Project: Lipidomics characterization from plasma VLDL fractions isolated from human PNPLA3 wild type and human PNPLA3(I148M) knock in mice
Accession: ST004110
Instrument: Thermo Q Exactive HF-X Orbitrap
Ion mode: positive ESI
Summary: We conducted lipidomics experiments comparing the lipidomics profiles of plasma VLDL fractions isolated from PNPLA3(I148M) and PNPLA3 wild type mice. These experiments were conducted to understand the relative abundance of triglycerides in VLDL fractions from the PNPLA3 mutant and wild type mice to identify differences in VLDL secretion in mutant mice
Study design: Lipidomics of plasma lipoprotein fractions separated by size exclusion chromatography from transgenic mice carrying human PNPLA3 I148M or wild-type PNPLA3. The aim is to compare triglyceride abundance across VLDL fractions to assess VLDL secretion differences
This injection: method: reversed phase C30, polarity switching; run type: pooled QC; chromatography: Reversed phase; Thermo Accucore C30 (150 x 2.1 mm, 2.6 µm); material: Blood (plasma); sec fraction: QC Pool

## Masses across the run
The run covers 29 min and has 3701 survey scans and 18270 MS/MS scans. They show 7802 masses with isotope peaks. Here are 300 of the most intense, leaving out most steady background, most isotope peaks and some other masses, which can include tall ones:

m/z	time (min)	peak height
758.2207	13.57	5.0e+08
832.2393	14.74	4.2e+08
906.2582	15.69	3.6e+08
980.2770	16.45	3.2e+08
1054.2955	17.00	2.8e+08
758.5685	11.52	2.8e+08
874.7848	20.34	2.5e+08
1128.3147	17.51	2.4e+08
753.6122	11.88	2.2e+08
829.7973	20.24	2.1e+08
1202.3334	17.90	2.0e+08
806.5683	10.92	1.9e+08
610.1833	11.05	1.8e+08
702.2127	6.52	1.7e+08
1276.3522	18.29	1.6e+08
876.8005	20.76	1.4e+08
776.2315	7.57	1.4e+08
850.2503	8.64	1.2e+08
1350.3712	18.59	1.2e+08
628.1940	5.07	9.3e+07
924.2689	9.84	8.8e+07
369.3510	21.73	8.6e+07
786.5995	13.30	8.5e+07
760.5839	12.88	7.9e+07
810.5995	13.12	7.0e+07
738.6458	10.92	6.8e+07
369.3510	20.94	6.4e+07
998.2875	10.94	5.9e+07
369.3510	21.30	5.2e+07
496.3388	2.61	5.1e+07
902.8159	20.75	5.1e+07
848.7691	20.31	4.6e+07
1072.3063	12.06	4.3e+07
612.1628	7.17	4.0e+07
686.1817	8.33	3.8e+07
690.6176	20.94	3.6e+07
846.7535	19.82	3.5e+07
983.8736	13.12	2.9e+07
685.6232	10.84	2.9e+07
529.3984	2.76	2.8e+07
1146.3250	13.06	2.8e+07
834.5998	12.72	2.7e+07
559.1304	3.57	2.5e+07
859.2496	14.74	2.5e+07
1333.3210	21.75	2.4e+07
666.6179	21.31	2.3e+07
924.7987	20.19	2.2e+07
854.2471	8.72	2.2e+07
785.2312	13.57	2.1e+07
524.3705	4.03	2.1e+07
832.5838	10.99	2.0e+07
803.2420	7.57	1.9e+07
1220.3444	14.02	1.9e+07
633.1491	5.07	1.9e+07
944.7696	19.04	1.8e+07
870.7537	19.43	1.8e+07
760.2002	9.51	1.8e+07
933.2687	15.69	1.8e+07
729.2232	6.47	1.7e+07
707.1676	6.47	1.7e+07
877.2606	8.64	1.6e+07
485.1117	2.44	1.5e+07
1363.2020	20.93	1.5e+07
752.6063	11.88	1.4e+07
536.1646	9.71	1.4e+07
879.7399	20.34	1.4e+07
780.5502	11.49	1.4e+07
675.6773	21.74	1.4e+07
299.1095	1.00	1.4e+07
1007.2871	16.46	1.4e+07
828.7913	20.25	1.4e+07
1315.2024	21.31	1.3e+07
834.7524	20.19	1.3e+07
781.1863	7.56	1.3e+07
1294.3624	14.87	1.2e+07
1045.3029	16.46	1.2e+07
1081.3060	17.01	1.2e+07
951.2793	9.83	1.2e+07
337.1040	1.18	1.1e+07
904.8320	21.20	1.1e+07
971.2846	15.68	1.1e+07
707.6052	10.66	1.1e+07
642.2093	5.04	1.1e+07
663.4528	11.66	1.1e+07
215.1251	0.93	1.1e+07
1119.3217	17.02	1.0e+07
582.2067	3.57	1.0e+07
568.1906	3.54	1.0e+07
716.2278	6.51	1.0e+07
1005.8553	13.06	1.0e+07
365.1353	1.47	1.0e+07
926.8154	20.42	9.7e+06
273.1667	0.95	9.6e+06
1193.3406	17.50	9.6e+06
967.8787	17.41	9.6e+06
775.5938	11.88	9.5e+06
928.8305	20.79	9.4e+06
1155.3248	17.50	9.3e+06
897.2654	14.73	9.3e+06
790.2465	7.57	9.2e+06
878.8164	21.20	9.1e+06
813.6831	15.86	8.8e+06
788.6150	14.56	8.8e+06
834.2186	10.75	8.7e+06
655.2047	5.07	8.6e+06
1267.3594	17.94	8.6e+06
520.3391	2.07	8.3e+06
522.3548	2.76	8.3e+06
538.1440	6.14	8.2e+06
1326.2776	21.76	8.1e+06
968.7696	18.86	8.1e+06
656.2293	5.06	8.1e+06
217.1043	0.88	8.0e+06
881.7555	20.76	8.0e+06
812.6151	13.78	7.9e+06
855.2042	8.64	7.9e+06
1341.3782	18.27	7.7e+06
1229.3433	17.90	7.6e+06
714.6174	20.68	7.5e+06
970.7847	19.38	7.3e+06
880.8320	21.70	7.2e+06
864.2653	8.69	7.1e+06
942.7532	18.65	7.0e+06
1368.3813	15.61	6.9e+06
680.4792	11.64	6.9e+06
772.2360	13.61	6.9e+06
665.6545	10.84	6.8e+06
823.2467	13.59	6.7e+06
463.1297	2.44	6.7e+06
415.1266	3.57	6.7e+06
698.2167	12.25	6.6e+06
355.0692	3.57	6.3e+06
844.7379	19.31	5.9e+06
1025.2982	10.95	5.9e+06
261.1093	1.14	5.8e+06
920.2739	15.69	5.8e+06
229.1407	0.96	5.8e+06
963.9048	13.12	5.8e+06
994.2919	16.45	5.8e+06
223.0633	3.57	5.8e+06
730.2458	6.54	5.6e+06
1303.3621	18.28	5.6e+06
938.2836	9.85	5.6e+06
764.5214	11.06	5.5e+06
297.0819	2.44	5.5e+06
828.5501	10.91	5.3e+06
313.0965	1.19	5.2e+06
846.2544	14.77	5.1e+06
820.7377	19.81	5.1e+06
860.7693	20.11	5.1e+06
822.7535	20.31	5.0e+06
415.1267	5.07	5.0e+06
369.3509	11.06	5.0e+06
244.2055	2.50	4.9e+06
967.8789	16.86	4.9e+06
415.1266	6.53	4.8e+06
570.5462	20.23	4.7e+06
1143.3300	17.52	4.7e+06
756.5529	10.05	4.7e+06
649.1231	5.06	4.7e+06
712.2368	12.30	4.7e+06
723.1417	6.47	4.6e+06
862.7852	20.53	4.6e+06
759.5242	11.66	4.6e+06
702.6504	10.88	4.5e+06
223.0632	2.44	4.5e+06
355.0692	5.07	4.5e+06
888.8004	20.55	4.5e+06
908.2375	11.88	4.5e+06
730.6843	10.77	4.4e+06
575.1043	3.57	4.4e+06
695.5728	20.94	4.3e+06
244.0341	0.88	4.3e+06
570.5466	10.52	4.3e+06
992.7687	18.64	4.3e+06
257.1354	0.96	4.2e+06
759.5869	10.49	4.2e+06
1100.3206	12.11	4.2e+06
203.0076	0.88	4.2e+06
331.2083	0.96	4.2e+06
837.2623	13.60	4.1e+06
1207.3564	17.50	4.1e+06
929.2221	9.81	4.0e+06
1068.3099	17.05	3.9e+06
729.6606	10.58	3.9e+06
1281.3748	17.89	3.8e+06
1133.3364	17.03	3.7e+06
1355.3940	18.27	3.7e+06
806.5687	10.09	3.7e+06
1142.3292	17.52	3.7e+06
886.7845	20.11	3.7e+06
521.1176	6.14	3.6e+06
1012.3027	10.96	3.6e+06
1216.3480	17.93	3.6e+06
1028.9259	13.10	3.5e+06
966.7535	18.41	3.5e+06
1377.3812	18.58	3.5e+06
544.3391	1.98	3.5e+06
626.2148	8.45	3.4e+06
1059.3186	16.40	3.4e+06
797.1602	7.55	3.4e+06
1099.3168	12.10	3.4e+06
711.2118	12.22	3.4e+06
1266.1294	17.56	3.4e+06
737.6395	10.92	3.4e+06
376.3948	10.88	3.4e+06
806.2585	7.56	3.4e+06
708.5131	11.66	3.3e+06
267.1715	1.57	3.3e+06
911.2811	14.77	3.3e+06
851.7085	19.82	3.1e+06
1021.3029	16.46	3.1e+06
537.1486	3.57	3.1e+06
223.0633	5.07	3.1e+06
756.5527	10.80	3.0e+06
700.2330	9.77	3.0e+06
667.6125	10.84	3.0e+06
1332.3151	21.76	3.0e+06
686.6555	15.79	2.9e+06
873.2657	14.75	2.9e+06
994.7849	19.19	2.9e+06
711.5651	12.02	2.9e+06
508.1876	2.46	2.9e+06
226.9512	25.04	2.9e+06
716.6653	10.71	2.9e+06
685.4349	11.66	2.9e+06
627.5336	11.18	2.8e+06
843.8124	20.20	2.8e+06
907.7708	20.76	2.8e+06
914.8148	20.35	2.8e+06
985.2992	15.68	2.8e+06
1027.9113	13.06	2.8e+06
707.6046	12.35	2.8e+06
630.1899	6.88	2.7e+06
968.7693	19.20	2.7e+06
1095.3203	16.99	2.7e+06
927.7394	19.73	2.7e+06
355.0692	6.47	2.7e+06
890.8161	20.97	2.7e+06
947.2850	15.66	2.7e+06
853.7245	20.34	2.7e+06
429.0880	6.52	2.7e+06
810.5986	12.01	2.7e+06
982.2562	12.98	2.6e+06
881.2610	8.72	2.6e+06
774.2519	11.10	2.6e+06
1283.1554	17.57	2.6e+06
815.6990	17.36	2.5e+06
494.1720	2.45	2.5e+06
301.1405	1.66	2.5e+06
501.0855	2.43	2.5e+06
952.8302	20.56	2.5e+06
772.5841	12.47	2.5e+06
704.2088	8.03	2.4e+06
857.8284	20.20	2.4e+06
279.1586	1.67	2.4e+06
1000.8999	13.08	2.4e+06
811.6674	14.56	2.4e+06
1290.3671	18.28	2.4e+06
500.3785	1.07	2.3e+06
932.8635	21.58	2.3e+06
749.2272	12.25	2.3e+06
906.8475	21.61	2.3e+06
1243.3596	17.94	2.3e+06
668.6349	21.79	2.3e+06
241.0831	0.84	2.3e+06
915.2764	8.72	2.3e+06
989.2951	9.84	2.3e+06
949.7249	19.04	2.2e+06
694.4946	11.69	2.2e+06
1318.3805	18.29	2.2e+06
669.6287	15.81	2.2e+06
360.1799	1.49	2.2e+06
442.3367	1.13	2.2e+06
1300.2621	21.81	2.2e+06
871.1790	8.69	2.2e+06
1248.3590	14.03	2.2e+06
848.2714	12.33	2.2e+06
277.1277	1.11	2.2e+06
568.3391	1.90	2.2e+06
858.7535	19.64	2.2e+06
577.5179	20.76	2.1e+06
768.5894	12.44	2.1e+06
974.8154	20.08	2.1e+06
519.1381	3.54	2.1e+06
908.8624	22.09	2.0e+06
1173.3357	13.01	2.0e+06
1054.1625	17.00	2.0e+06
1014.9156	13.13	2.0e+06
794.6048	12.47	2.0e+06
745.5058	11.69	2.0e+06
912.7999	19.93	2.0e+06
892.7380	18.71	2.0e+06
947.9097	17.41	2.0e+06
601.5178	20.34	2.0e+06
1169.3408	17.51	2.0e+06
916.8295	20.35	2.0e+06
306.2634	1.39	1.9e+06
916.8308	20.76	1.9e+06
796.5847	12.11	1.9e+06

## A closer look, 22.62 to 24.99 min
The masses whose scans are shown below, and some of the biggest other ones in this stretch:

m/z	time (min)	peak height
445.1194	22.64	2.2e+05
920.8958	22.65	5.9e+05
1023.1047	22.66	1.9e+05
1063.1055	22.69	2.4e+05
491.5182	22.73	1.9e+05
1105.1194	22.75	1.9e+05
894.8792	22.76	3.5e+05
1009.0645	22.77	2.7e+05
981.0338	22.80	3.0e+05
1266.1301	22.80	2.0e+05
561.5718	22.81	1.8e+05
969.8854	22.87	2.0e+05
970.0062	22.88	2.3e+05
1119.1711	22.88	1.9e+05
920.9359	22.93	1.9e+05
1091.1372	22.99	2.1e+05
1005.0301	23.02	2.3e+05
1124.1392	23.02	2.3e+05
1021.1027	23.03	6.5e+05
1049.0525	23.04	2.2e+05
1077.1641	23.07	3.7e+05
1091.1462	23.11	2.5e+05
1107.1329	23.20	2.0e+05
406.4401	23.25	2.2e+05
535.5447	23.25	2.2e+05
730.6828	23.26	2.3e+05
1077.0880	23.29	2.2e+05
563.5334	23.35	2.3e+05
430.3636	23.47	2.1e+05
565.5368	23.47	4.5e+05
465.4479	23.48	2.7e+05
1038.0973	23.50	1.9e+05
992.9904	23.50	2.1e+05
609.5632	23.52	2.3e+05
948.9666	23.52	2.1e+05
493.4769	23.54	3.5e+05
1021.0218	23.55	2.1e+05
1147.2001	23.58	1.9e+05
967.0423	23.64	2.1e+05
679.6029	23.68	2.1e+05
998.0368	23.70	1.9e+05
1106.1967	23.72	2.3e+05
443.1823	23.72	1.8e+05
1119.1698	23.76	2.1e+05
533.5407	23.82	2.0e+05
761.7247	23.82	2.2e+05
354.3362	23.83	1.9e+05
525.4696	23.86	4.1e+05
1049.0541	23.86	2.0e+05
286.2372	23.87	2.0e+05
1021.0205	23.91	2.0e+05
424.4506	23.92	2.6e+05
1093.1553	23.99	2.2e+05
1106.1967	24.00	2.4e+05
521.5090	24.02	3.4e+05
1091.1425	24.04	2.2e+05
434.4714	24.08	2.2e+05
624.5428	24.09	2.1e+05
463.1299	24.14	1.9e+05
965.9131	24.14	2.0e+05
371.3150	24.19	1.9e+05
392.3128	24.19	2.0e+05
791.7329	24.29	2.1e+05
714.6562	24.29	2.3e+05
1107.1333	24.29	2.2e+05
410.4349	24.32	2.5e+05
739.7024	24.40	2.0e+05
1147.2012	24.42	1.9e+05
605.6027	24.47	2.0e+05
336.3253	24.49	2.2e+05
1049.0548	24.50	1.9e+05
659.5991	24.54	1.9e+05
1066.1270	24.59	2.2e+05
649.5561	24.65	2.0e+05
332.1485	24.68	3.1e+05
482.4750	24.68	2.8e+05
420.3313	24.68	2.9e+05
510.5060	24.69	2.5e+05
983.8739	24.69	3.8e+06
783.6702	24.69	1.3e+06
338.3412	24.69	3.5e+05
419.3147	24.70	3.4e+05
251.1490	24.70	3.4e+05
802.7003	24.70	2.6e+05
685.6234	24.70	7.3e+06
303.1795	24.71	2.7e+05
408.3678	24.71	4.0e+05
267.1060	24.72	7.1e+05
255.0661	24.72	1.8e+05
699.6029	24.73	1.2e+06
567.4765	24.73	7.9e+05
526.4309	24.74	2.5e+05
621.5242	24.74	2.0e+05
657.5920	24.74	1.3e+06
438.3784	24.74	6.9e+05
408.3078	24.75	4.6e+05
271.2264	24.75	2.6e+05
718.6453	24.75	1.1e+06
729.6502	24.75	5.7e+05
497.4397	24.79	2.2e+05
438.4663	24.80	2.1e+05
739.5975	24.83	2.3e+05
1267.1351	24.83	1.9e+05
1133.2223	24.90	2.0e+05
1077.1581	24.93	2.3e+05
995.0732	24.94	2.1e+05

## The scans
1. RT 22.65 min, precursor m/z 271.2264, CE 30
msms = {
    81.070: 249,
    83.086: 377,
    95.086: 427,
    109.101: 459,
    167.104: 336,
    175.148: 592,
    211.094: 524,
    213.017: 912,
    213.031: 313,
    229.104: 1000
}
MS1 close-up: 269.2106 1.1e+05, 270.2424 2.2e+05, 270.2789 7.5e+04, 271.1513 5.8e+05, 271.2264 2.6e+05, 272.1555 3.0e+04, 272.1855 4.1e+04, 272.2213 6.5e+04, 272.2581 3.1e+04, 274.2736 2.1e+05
Tentative composition C16H31O3+. This spectrum alone may not be enough to confirm it. The spectrum may be mixed.

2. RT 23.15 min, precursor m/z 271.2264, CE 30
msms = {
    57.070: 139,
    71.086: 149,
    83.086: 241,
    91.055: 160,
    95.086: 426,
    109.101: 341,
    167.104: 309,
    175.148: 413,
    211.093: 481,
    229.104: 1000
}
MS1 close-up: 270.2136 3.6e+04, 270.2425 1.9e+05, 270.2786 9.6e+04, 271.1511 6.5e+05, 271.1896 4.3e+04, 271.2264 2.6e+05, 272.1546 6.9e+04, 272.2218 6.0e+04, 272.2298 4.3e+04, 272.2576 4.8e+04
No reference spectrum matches. No confident formula. Low-mass fragments fit 109.101 C8H13+, 95.086 C7H11+, 83.086 C6H11+. The spectrum may be mixed.

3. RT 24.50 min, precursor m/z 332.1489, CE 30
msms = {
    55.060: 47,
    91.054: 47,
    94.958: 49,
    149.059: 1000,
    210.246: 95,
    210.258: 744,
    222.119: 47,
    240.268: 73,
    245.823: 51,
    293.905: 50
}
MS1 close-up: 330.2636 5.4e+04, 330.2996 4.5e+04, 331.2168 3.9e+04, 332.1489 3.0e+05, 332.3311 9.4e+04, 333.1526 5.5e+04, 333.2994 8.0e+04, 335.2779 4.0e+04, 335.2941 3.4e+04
Tentative composition C18H22NO5+. Estimated probability 0.72.
Peak formulas, by exact mass: 149.059: C9H9O2+ loss of C9H13NO3 | 91.054: C7H7+

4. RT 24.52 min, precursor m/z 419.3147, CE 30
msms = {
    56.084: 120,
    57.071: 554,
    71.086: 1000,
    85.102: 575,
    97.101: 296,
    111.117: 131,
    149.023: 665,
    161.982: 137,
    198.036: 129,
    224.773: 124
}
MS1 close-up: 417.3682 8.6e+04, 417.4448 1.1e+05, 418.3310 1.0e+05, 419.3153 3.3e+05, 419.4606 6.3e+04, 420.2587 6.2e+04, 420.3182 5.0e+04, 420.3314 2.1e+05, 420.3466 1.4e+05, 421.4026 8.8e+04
Ion C26H43O4+, likely [M+H]+ of C26H42O4; structure open. Estimated probability 0.95.
Peak formulas, by exact mass: 149.023: C8H5O3+ | 111.117: C8H15+ | 97.101: C7H13+ | 85.102: C6H13+ | 71.086: C5H11+ | 57.071: C4H9+

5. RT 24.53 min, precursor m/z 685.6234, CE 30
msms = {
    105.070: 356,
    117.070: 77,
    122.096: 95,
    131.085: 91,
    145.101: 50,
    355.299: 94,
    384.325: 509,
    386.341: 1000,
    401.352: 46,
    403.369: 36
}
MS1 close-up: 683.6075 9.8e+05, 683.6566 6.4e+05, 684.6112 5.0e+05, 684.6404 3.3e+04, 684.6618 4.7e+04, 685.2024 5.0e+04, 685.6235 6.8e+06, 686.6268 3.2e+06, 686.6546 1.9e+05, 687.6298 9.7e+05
Tentative composition C44H81N2O3+.

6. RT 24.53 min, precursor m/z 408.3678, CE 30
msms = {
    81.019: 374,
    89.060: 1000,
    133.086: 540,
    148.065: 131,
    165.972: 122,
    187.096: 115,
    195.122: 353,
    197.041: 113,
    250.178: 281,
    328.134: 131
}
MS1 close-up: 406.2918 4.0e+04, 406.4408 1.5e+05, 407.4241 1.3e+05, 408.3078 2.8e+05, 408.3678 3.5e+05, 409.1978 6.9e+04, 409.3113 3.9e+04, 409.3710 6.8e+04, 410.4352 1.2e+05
Tentative composition C22H50NO5+. This spectrum alone may not be enough to confirm it. Estimated probability 0.71.
Peak formulas, by exact mass: 195.122: C8H19O5+
Ranked candidates for C22H46O5 [M+NH4]+: 2-[2-[2-(2-tetradecoxyethoxy)ethoxy]ethoxy]ethanol, CCCCCCCCCCCCCCOCCOCCOCCOCCO: 0.19 | not listed: 0.81

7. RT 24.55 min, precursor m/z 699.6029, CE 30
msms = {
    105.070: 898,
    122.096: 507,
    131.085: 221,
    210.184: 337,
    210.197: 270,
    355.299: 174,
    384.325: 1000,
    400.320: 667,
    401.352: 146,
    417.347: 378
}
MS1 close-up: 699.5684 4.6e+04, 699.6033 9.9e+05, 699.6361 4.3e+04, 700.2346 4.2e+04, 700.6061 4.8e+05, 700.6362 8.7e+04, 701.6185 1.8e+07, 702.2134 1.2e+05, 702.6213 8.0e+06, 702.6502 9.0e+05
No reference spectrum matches. No confident formula. Low-mass fragments fit 131.085 C10H11+, 122.096 C8H12N+, 105.070 C8H9+.

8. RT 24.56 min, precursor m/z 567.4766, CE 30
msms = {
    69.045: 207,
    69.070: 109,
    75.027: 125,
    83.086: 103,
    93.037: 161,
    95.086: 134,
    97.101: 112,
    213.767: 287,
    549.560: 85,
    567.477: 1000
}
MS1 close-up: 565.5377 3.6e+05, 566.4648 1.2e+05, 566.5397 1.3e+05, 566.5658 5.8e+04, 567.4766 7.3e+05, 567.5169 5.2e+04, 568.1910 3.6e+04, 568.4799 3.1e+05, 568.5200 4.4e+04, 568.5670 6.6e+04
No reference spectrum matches. No confident formula. Low-mass fragments fit 97.101 C7H13+, 95.086 C7H11+, 83.086 C6H11+, 69.070 C5H9+, 69.045 C3H5N2+.

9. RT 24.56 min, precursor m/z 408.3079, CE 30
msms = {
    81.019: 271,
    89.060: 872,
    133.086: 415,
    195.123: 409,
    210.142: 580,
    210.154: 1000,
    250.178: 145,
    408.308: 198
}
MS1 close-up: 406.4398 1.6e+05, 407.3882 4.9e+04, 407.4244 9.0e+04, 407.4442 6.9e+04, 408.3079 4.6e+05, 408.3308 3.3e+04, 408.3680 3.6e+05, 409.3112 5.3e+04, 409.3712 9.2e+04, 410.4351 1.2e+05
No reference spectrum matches. No confident formula. Low-mass fragments fit 133.086 C6H13O3+, 89.060 C4H9O2+.

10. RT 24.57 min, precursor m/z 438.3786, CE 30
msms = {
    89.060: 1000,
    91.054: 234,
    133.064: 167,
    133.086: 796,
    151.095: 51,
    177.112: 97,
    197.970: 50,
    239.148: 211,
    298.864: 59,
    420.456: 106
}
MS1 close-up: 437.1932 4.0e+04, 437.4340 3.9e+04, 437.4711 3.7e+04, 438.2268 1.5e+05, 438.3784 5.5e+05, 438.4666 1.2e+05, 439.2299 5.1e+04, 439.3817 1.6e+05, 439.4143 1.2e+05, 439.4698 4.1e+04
Ion C23H52NO6+, likely [M+NH4]+ of C23H48O6; structure open. Estimated probability 0.86.
Peak formulas, by exact mass: 239.148: C10H23O6+ loss of C13H29N | 133.064: C9H9O+ | 91.054: C7H7+
Ranked candidates for C23H48O6 [M+NH4]+: 2-[2-[2-[2-(2-tridecoxyethoxy)ethoxy]ethoxy]ethoxy]ethanol, CCCCCCCCCCCCCOCCOCCOCCOCCOCCO: 0.13 | CCCCCCCCCCCC(C)OCCOCCOCCOCCOCCO (in silico): 0.08 | CCCCCCCC(CCCCC)OCCOCCOCCOCCOCCO: 0.03 | not listed: 0.76

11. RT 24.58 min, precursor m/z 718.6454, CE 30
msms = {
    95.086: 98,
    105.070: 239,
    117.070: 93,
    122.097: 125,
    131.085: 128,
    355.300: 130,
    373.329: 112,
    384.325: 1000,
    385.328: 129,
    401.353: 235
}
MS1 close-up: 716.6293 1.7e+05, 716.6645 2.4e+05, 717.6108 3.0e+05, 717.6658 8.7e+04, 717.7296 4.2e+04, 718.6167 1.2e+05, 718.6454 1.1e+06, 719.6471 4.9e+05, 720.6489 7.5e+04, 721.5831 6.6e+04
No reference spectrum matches. Formula candidates: C44H84N3O4+ 0.38. Low-mass fragments fit 131.085 C10H11+, 122.097 C8H12N+, 117.070 C9H9+, 105.070 C8H9+, 95.086 C7H11+.

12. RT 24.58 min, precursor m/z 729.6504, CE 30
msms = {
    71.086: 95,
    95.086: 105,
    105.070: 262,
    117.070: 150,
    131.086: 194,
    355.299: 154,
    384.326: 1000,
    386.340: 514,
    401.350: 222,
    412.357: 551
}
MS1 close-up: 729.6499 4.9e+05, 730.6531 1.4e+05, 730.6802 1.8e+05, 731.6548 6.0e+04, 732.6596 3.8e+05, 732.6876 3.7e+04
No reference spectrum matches. Formula candidates: C46H85N2O4+ 0.27. Low-mass fragments fit 131.086 C10H11+, 117.070 C9H9+, 105.070 C8H9+, 95.086 C7H11+, 71.086 C5H11+.

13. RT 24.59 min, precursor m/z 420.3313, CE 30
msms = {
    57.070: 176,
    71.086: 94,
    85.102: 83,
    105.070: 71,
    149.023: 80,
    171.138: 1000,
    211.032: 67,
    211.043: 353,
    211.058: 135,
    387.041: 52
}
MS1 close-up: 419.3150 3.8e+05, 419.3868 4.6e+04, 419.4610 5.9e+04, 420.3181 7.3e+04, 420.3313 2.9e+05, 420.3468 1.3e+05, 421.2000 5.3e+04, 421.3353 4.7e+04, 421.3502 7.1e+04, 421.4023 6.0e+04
Likely Triethylene glycol bis(2-ethylhexanoate), CCCCC(CC)C(=O)OCCOCCOCCOC(=O)C(CC)CCCC or a close isomer (C22H42O6, [M+NH4]+). Estimated probability 0.73.
Peak formulas, by exact mass: 171.138: C10H19O2+ | 105.070: C8H9+ | 85.102: C6H13+ | 71.086: C5H11+ | 57.070: C4H9+
Ranked candidates for C22H42O6 [M+NH4]+: Triethylene glycol bis(2-ethylhexanoate), CCCCC(CC)C(=O)OCCOCCOCCOC(=O)C(CC)CCCC: 0.25 | 2-[2-(2-octanoyloxyethoxy)ethoxy]ethyl octanoate, CCCCCCCC(=O)OCCOCCOCCOC(=O)CCCCCCC: 0.03 | CCCC(CCC)C(=O)OCCOCCOCCOC(=O)C(CCC)CCC (in silico): 0.03 | not listed: 0.69

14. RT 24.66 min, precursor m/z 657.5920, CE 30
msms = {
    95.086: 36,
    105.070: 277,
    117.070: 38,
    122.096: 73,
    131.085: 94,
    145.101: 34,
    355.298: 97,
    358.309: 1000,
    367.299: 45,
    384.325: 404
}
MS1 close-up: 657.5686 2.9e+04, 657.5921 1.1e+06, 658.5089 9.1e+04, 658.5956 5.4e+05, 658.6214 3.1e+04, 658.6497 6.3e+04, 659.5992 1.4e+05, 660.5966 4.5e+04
Tentative composition C42H77N2O3+.

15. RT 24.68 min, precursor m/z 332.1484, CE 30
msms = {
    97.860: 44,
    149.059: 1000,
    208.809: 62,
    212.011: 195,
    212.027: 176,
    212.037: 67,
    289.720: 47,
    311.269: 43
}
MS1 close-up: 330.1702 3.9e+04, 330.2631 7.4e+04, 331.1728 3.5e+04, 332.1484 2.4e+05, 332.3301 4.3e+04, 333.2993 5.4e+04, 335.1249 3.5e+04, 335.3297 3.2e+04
Tentative composition C18H22NO5+. Estimated probability 0.65.
Peak formulas, by exact mass: 149.059: C9H9O2+ loss of C9H13NO3

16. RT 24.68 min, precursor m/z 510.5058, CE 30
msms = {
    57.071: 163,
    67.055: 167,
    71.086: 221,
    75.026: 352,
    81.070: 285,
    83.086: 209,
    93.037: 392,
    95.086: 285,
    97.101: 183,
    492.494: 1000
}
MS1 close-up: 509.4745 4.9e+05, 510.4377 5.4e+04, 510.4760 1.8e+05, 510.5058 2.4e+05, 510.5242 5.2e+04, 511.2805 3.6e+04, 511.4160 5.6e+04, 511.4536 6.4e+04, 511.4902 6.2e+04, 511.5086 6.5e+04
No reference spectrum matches. No confident formula. Low-mass fragments fit 97.101 C7H13+, 95.086 C7H11+, 83.086 C6H11+, 81.070 C6H9+. The spectrum may be mixed.

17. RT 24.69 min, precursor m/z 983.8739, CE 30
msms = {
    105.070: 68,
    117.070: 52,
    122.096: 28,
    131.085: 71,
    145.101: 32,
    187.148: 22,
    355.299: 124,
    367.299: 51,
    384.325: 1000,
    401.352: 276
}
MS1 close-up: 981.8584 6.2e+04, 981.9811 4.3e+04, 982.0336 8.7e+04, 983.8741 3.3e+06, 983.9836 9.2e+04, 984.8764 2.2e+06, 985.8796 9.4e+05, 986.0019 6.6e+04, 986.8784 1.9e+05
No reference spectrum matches. No confident formula. Low-mass fragments fit 131.085 C10H11+, 117.070 C9H9+, 105.070 C8H9+.

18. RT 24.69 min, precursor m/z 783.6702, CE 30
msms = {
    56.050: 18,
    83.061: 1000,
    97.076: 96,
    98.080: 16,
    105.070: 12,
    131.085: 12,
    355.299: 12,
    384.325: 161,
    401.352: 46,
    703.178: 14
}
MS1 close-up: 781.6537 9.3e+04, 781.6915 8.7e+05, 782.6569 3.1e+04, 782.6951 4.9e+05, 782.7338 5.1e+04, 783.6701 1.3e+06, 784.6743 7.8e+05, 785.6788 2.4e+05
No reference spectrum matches. No confident formula. Low-mass fragments fit 97.076 C5H9N2+, 83.061 C4H7N2+.

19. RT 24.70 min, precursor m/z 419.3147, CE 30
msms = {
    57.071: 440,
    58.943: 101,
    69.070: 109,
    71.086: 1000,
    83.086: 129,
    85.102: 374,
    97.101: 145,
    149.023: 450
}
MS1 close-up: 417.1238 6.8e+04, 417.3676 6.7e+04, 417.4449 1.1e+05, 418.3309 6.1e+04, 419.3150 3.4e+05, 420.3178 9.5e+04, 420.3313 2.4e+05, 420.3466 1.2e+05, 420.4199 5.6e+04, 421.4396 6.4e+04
Ion C26H43O4+, likely [M+H]+ of C26H42O4; structure open. Estimated probability 0.95.
Peak formulas, by exact mass: 149.023: C8H5O3+ | 97.101: C7H13+ | 85.102: C6H13+ | 83.086: C6H11+ | 71.086: C5H11+ | 69.070: C5H9+ | 57.071: C4H9+

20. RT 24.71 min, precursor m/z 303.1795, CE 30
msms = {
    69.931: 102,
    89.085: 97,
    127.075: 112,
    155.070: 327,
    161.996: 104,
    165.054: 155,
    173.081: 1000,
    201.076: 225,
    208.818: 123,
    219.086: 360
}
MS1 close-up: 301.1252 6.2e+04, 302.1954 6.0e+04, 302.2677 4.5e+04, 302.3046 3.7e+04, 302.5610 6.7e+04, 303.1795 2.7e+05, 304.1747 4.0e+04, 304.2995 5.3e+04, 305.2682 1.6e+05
Ion C15H27O6+, likely [M+H]+ of C15H26O6; structure open. Estimated probability 0.94.
Peak formulas, by exact mass: 219.086: C9H15O6+ loss of C6H12 | 201.076: C9H13O5+ loss of C6H14O | 173.081: C8H13O4+ loss of C7H14O2 | 165.054: C9H9O3+ | 155.070: C8H11O3+ loss of C7H16O3 | 127.075: C7H11O2+ loss of C8H16O4

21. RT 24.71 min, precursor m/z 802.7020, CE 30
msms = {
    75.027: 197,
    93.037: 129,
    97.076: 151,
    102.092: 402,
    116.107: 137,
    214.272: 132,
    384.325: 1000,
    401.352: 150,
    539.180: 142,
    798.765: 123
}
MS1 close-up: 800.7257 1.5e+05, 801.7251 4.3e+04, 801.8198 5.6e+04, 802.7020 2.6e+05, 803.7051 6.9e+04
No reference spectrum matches. No confident formula. Low-mass fragments fit 116.107 C6H14NO+, 102.092 C5H12NO+, 97.076 C5H9N2+.

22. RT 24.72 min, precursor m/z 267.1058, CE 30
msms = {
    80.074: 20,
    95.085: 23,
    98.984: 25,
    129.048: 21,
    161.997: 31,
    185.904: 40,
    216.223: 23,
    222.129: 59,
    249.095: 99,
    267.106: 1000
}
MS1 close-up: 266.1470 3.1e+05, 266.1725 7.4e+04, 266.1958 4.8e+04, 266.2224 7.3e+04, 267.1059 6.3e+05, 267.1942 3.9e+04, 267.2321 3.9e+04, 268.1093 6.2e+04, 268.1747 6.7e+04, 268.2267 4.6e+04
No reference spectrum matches. No confident formula. Mass differences fit H2O to 249.095. Low-mass fragments fit 95.085 C7H11+.

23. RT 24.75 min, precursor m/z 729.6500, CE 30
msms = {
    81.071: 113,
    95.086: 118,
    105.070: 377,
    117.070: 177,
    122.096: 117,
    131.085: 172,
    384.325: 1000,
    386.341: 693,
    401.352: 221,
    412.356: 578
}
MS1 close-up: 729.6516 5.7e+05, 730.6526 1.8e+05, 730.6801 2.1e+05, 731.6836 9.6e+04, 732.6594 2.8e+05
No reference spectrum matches. No confident formula. Low-mass fragments fit 131.085 C10H11+, 122.096 C8H12N+, 117.070 C9H9+, 105.070 C8H9+, 95.086 C7H11+.

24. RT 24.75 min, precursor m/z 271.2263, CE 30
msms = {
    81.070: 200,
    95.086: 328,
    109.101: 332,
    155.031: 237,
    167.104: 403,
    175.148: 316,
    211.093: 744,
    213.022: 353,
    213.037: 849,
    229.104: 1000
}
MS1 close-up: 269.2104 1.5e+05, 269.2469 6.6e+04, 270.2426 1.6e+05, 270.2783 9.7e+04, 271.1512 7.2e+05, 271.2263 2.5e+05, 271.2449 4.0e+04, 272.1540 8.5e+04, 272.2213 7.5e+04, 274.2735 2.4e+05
Tentative composition C16H31O3+. This spectrum alone may not be enough to confirm it. The spectrum may be mixed.

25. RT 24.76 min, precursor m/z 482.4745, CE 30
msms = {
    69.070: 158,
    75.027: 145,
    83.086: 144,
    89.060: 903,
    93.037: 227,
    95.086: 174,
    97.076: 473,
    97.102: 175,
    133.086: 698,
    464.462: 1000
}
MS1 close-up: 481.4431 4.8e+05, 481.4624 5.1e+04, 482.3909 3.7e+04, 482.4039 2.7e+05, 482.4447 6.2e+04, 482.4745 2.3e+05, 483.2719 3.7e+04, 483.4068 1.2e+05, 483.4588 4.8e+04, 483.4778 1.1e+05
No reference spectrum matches. No confident formula. Low-mass fragments fit 133.086 C6H13O3+, 97.102 C7H13+, 97.076 C5H9N2+, 95.086 C7H11+, 89.060 C4H9O2+, 83.086 C6H11+, 69.070 C5H9+. The spectrum may be mixed.

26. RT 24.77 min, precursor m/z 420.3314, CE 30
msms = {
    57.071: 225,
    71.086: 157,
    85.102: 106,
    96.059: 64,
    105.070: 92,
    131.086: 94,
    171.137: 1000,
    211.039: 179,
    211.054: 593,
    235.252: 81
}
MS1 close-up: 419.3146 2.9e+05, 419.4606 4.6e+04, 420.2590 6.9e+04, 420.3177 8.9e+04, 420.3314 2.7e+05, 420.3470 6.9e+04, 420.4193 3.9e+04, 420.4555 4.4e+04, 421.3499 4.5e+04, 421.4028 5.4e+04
Likely Triethylene glycol bis(2-ethylhexanoate), CCCCC(CC)C(=O)OCCOCCOCCOC(=O)C(CC)CCCC or a close isomer (C22H42O6, [M+NH4]+). Estimated probability 0.71. The spectrum may be mixed.
Peak formulas, by exact mass: 171.137: C10H19O2+ | 131.086: C10H11+ | 105.070: C8H9+ | 85.102: C6H13+ | 71.086: C5H11+ | 57.071: C4H9+
Ranked candidates for C22H42O6 [M+NH4]+: Triethylene glycol bis(2-ethylhexanoate), CCCCC(CC)C(=O)OCCOCCOCCOC(=O)C(CC)CCCC: 0.24 | 2-[2-(2-octanoyloxyethoxy)ethoxy]ethyl octanoate, CCCCCCCC(=O)OCCOCCOCCOC(=O)CCCCCCC: 0.03 | CCCC(CCC)C(=O)OCCOCCOCCOC(=O)C(CCC)CCC (in silico): 0.03 | not listed: 0.70

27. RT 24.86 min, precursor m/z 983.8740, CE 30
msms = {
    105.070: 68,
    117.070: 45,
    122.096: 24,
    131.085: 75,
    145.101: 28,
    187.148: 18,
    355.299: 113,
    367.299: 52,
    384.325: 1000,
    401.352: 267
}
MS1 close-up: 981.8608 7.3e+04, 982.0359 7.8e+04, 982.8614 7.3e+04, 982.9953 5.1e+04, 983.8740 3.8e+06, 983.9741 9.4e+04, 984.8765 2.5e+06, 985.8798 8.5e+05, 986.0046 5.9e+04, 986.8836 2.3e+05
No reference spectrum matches. No confident formula. Low-mass fragments fit 131.085 C10H11+, 105.070 C8H9+.

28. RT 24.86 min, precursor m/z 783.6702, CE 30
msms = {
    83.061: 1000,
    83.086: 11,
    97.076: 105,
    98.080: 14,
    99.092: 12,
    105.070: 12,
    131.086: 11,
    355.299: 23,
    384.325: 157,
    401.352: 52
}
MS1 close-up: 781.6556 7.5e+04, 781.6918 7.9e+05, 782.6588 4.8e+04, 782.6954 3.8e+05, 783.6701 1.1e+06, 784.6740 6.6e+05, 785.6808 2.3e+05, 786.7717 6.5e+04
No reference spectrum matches. No confident formula. Low-mass fragments fit 97.076 C5H9N2+, 83.061 C4H7N2+.

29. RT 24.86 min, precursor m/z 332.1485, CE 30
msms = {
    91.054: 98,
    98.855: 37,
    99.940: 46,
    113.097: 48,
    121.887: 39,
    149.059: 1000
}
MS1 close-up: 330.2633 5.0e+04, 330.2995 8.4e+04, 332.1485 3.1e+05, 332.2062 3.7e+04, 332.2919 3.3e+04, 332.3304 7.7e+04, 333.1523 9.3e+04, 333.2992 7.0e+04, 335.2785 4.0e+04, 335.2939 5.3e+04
Tentative composition C18H22NO5+. Estimated probability 0.85.
Peak formulas, by exact mass: 149.059: C9H9O2+ loss of C9H13NO3 | 113.097: C7H13O+ | 91.054: C7H7+

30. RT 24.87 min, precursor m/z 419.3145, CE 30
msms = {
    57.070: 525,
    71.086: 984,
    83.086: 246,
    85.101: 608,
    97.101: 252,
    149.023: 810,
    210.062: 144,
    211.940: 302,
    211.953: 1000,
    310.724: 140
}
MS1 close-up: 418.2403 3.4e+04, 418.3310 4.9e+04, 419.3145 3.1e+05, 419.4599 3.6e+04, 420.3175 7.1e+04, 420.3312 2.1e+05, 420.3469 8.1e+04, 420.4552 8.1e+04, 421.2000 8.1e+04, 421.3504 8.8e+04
Ion C26H43O4+, likely [M+H]+ of C26H42O4; structure open. Estimated probability 0.71.
Peak formulas, by exact mass: 149.023: C8H5O3+ | 97.101: C7H13+ | 85.101: C6H13+ | 83.086: C6H11+ | 71.086: C5H11+ | 57.070: C4H9+
Ranked candidates for C26H42O4 [M+H]+: Maxacalcitol, C=C1C(=CC=C2CCCC3(C)C2CCC3C(C)OCCC(C)(C)O)CC(O)CC1O: 0.44 | Diisononyl phthalate, CC(C)CCCCCCOC(=O)c1ccccc1C(=O)OCCCCCCC(C)C: 0.05 | Octyl decyl phthalate, CCCCCCCCCCOC(=O)c1ccccc1C(=O)OCCCCCCCC: 0.03 | not listed: 0.48

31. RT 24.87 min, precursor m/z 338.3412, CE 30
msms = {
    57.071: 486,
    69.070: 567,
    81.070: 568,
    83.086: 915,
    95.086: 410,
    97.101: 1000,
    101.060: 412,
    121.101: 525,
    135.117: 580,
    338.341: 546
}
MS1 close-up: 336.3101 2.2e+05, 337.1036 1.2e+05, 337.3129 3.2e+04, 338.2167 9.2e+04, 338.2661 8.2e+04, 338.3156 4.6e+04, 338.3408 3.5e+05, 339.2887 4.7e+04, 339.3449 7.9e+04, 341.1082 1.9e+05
A weak lead: FA 22:1 amide, C22H43NO, [M+H]+. Estimated probability 0.59.
Peak formulas, by exact mass: 338.341: C22H44NO+ (precursor) | 135.117: C10H15+ | 121.101: C9H13+ | 97.101: C7H13+ | 95.086: C7H11+ | 83.086: C6H11+ | 81.070: C6H9+ | 69.070: C5H9+ | 57.071: C4H9+

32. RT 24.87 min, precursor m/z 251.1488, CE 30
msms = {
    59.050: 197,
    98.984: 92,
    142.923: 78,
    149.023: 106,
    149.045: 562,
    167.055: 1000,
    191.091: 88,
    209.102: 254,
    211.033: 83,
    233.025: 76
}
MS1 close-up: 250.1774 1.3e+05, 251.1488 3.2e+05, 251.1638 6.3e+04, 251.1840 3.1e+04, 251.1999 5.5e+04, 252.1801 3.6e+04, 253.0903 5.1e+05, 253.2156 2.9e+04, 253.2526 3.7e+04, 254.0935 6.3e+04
Reads as siloxane background ion. Estimated probability 0.95.

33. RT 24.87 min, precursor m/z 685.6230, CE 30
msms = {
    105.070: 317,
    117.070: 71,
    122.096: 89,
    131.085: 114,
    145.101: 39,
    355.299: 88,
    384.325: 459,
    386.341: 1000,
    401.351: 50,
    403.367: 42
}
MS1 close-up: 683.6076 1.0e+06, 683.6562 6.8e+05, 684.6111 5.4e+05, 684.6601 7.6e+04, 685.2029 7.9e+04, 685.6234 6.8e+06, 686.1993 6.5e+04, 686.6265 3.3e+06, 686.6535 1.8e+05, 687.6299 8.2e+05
Tentative composition C44H81N2O3+.

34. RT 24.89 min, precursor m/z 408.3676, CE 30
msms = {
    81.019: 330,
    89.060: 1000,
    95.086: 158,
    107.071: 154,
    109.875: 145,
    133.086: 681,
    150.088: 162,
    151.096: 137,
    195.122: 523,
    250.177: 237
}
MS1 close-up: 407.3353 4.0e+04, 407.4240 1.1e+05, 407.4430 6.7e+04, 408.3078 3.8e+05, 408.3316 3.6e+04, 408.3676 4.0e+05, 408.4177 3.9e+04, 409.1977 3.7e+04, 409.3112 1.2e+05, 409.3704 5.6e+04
Tentative composition C22H50NO5+. This spectrum alone may not be enough to confirm it. Estimated probability 0.71. The spectrum may be mixed.
Peak formulas, by exact mass: 195.122: C8H19O5+ | 151.096: C6H15O4+ | 107.071: C4H11O3+ | 95.086: C7H11+
Ranked candidates for C22H46O5 [M+NH4]+: 2-[2-[2-(2-tetradecoxyethoxy)ethoxy]ethoxy]ethanol, CCCCCCCCCCCCCCOCCOCCOCCOCCO: 0.19 | not listed: 0.81

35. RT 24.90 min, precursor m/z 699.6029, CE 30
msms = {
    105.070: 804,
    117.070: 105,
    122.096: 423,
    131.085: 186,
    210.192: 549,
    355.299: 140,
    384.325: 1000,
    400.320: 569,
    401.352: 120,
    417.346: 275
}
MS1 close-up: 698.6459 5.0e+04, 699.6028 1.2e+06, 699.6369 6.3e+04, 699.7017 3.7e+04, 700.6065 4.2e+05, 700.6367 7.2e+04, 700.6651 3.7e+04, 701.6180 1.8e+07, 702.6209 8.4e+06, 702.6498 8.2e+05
Tentative composition C44H79N2O4+. Estimated probability 0.64.
Peak formulas, by exact mass: 401.352: C26H45N2O+ | 355.299: C25H39O+ | 131.085: C10H11+ | 122.096: C8H12N+ | 117.070: C9H9+ | 105.070: C8H9+
Ranked candidates for C44H78N2O4 [M+H]+: CCCCCCC(O)CC=CCCCCCCCC(=O)NCc1cccc(CNC(=O)CCCCCCCCCCC(O)CCCCCC)c1 (in silico): 0.15 | not listed: 0.85

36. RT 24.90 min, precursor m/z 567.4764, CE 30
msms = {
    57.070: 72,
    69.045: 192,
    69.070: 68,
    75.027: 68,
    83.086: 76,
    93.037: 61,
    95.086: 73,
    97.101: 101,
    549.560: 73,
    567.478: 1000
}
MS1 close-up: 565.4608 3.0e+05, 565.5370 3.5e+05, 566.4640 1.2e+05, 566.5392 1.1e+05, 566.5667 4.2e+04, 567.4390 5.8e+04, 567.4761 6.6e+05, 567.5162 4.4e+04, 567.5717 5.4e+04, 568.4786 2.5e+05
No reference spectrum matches. No confident formula. Low-mass fragments fit 97.101 C7H13+, 95.086 C7H11+, 83.086 C6H11+, 69.070 C5H9+, 69.045 C3H5N2+, 57.070 C4H9+.

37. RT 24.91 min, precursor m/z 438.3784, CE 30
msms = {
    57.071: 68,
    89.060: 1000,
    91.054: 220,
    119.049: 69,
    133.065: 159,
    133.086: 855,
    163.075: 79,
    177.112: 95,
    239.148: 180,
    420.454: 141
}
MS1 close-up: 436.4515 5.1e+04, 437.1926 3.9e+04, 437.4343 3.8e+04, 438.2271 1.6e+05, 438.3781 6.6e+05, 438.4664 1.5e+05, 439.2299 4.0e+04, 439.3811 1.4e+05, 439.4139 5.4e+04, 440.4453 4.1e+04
Ion C23H52NO6+, likely [M+NH4]+ of C23H48O6; structure open. Estimated probability 0.87. Likely class: Organooxygen compounds.
Peak formulas, by exact mass: 133.065: C9H9O+ | 119.049: C8H7O+ | 91.054: C7H7+ | 57.071: C4H9+
Ranked candidates for C23H48O6 [M+NH4]+: 2-[2-[2-[2-(2-tridecoxyethoxy)ethoxy]ethoxy]ethoxy]ethanol, CCCCCCCCCCCCCOCCOCCOCCOCCOCCO: 0.19 | CCCCCCCCCCCC(C)OCCOCCOCCOCCOCCO (in silico): 0.13 | not listed: 0.68

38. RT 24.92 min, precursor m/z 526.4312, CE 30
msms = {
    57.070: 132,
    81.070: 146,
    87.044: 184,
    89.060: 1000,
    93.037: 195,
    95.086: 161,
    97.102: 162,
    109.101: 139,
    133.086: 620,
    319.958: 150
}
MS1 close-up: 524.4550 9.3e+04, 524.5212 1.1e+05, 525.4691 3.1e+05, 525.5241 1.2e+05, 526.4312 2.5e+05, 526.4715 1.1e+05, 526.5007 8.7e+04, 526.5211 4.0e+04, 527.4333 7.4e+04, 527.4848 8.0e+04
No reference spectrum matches. No confident formula. Low-mass fragments fit 133.086 C6H13O3+, 109.101 C8H13+, 97.102 C7H13+, 95.086 C7H11+, 89.060 C4H9O2+, 87.044 C4H7O2+, 81.070 C6H9+, 57.070 C4H9+.

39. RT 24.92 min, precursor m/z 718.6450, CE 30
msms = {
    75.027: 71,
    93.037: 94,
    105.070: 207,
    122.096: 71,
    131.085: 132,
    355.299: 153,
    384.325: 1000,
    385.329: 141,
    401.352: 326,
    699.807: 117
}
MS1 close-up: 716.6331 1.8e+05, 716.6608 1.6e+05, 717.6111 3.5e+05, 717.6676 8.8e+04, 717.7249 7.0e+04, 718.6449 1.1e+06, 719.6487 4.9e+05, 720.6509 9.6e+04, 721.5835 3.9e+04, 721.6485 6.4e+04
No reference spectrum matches. Formula candidates: C44H84N3O4+ 0.12. Low-mass fragments fit 131.085 C10H11+, 122.096 C8H12N+, 105.070 C8H9+.

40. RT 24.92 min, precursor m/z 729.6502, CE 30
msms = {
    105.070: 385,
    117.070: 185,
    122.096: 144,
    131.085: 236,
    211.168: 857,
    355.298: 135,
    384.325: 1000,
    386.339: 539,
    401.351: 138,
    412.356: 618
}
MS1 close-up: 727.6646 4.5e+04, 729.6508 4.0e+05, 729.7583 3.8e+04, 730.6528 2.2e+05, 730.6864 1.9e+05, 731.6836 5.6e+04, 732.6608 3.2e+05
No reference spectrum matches. No confident formula. Low-mass fragments fit 131.085 C10H11+, 122.096 C8H12N+, 117.070 C9H9+, 105.070 C8H9+.

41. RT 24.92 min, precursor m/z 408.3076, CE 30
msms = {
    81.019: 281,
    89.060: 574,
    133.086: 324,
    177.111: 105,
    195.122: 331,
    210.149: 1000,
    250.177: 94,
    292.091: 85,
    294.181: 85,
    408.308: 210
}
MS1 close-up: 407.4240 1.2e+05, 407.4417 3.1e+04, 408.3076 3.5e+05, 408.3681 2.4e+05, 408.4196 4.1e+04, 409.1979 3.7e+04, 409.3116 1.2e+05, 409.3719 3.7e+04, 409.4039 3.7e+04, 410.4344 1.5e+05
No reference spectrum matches. No confident formula. Low-mass fragments fit 133.086 C6H13O3+, 89.060 C4H9O2+.

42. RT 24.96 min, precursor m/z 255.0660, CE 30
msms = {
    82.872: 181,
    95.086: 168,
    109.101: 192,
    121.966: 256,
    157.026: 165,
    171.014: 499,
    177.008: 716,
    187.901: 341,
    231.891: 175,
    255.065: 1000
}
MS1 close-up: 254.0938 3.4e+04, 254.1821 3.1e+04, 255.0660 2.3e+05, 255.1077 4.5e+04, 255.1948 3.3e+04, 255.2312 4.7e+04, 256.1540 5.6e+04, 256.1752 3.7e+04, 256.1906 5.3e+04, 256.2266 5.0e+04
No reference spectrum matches. No confident formula.

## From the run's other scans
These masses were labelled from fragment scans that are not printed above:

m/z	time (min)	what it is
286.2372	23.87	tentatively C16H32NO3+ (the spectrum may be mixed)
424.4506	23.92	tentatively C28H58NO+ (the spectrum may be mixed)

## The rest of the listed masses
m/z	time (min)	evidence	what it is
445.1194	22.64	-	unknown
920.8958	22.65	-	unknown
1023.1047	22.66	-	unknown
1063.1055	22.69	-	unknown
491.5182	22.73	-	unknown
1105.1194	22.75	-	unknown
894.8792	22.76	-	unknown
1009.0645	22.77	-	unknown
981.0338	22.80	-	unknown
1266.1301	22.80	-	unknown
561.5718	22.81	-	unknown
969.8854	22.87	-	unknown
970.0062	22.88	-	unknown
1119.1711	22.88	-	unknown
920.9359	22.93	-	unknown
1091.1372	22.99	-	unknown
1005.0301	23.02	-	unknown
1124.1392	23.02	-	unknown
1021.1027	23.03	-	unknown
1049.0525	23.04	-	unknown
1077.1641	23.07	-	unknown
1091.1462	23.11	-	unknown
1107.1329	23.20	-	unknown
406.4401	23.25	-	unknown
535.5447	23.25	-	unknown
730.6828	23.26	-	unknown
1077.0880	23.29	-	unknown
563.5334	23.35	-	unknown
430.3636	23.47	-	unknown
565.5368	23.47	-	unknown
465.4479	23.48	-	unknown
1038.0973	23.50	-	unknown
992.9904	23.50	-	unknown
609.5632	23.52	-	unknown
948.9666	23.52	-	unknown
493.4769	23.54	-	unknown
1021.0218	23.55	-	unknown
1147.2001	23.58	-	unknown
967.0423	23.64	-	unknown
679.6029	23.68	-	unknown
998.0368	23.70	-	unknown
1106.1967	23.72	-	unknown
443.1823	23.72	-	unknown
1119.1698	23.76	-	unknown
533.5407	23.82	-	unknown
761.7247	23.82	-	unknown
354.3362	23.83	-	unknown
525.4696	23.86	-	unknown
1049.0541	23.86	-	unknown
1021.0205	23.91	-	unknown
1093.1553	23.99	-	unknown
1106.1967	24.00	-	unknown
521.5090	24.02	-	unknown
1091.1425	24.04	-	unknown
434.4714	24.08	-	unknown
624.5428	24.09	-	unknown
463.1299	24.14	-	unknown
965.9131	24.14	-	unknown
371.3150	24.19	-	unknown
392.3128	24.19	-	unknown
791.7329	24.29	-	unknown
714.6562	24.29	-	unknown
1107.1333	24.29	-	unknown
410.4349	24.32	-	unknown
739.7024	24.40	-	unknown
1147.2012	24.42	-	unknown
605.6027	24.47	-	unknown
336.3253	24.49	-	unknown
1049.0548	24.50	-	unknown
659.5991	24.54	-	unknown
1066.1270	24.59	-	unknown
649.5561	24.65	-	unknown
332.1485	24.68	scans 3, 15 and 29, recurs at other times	tentatively C18H22NO5+ (perhaps background, or a peak's tail)
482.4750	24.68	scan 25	unknown
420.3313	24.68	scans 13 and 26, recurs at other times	likely Triethylene glycol bis(2-ethylhexanoate) or an isomer, C22H42O6 [M+NH4]+, usually a lab contaminant (perhaps background, or a peak's tail)
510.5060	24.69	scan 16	unknown
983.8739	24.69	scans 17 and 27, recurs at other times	unknown (perhaps background, or a peak's tail)
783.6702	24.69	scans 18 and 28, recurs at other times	unknown (perhaps background, or a peak's tail)
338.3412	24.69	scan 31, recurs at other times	tentatively FA 22:1 amide, C22H43NO [M+H]+, usually a lab contaminant (perhaps background, or a peak's tail)
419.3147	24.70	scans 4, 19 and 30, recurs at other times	probably C26H42O4 [M+H]+ (perhaps background, or a peak's tail)
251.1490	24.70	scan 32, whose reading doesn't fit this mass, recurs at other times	unknown (perhaps background, or a peak's tail)
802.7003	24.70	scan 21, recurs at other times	unknown (perhaps background, or a peak's tail)
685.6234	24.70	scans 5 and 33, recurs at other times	tentatively C44H81N2O3+ (perhaps background, or a peak's tail)
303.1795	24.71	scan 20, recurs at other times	probably C15H26O6 [M+H]+ (perhaps background, or a peak's tail)
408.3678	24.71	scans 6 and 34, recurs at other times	tentatively C22H50NO5+ (perhaps background, or a peak's tail)
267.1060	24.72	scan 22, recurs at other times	unknown (perhaps background, or a peak's tail)
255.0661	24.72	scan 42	unknown
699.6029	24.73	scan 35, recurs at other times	tentatively C44H79N2O4+ (perhaps background, or a peak's tail)
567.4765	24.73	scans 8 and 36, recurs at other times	unknown (perhaps background, or a peak's tail)
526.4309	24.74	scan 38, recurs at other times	unknown (perhaps background, or a peak's tail)
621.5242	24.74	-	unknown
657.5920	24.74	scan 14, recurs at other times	tentatively C42H77N2O3+ (perhaps background, or a peak's tail)
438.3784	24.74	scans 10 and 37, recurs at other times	probably C23H48O6 [M+NH4]+ (perhaps background, or a peak's tail)
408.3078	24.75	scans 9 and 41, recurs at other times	unknown (perhaps background, or a peak's tail)
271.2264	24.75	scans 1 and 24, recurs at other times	tentatively C16H31O3+ (the spectrum may be mixed) (perhaps background, or a peak's tail)
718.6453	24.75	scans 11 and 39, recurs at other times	unknown (perhaps background, or a peak's tail)
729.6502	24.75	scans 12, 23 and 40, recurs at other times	unknown (perhaps background, or a peak's tail)
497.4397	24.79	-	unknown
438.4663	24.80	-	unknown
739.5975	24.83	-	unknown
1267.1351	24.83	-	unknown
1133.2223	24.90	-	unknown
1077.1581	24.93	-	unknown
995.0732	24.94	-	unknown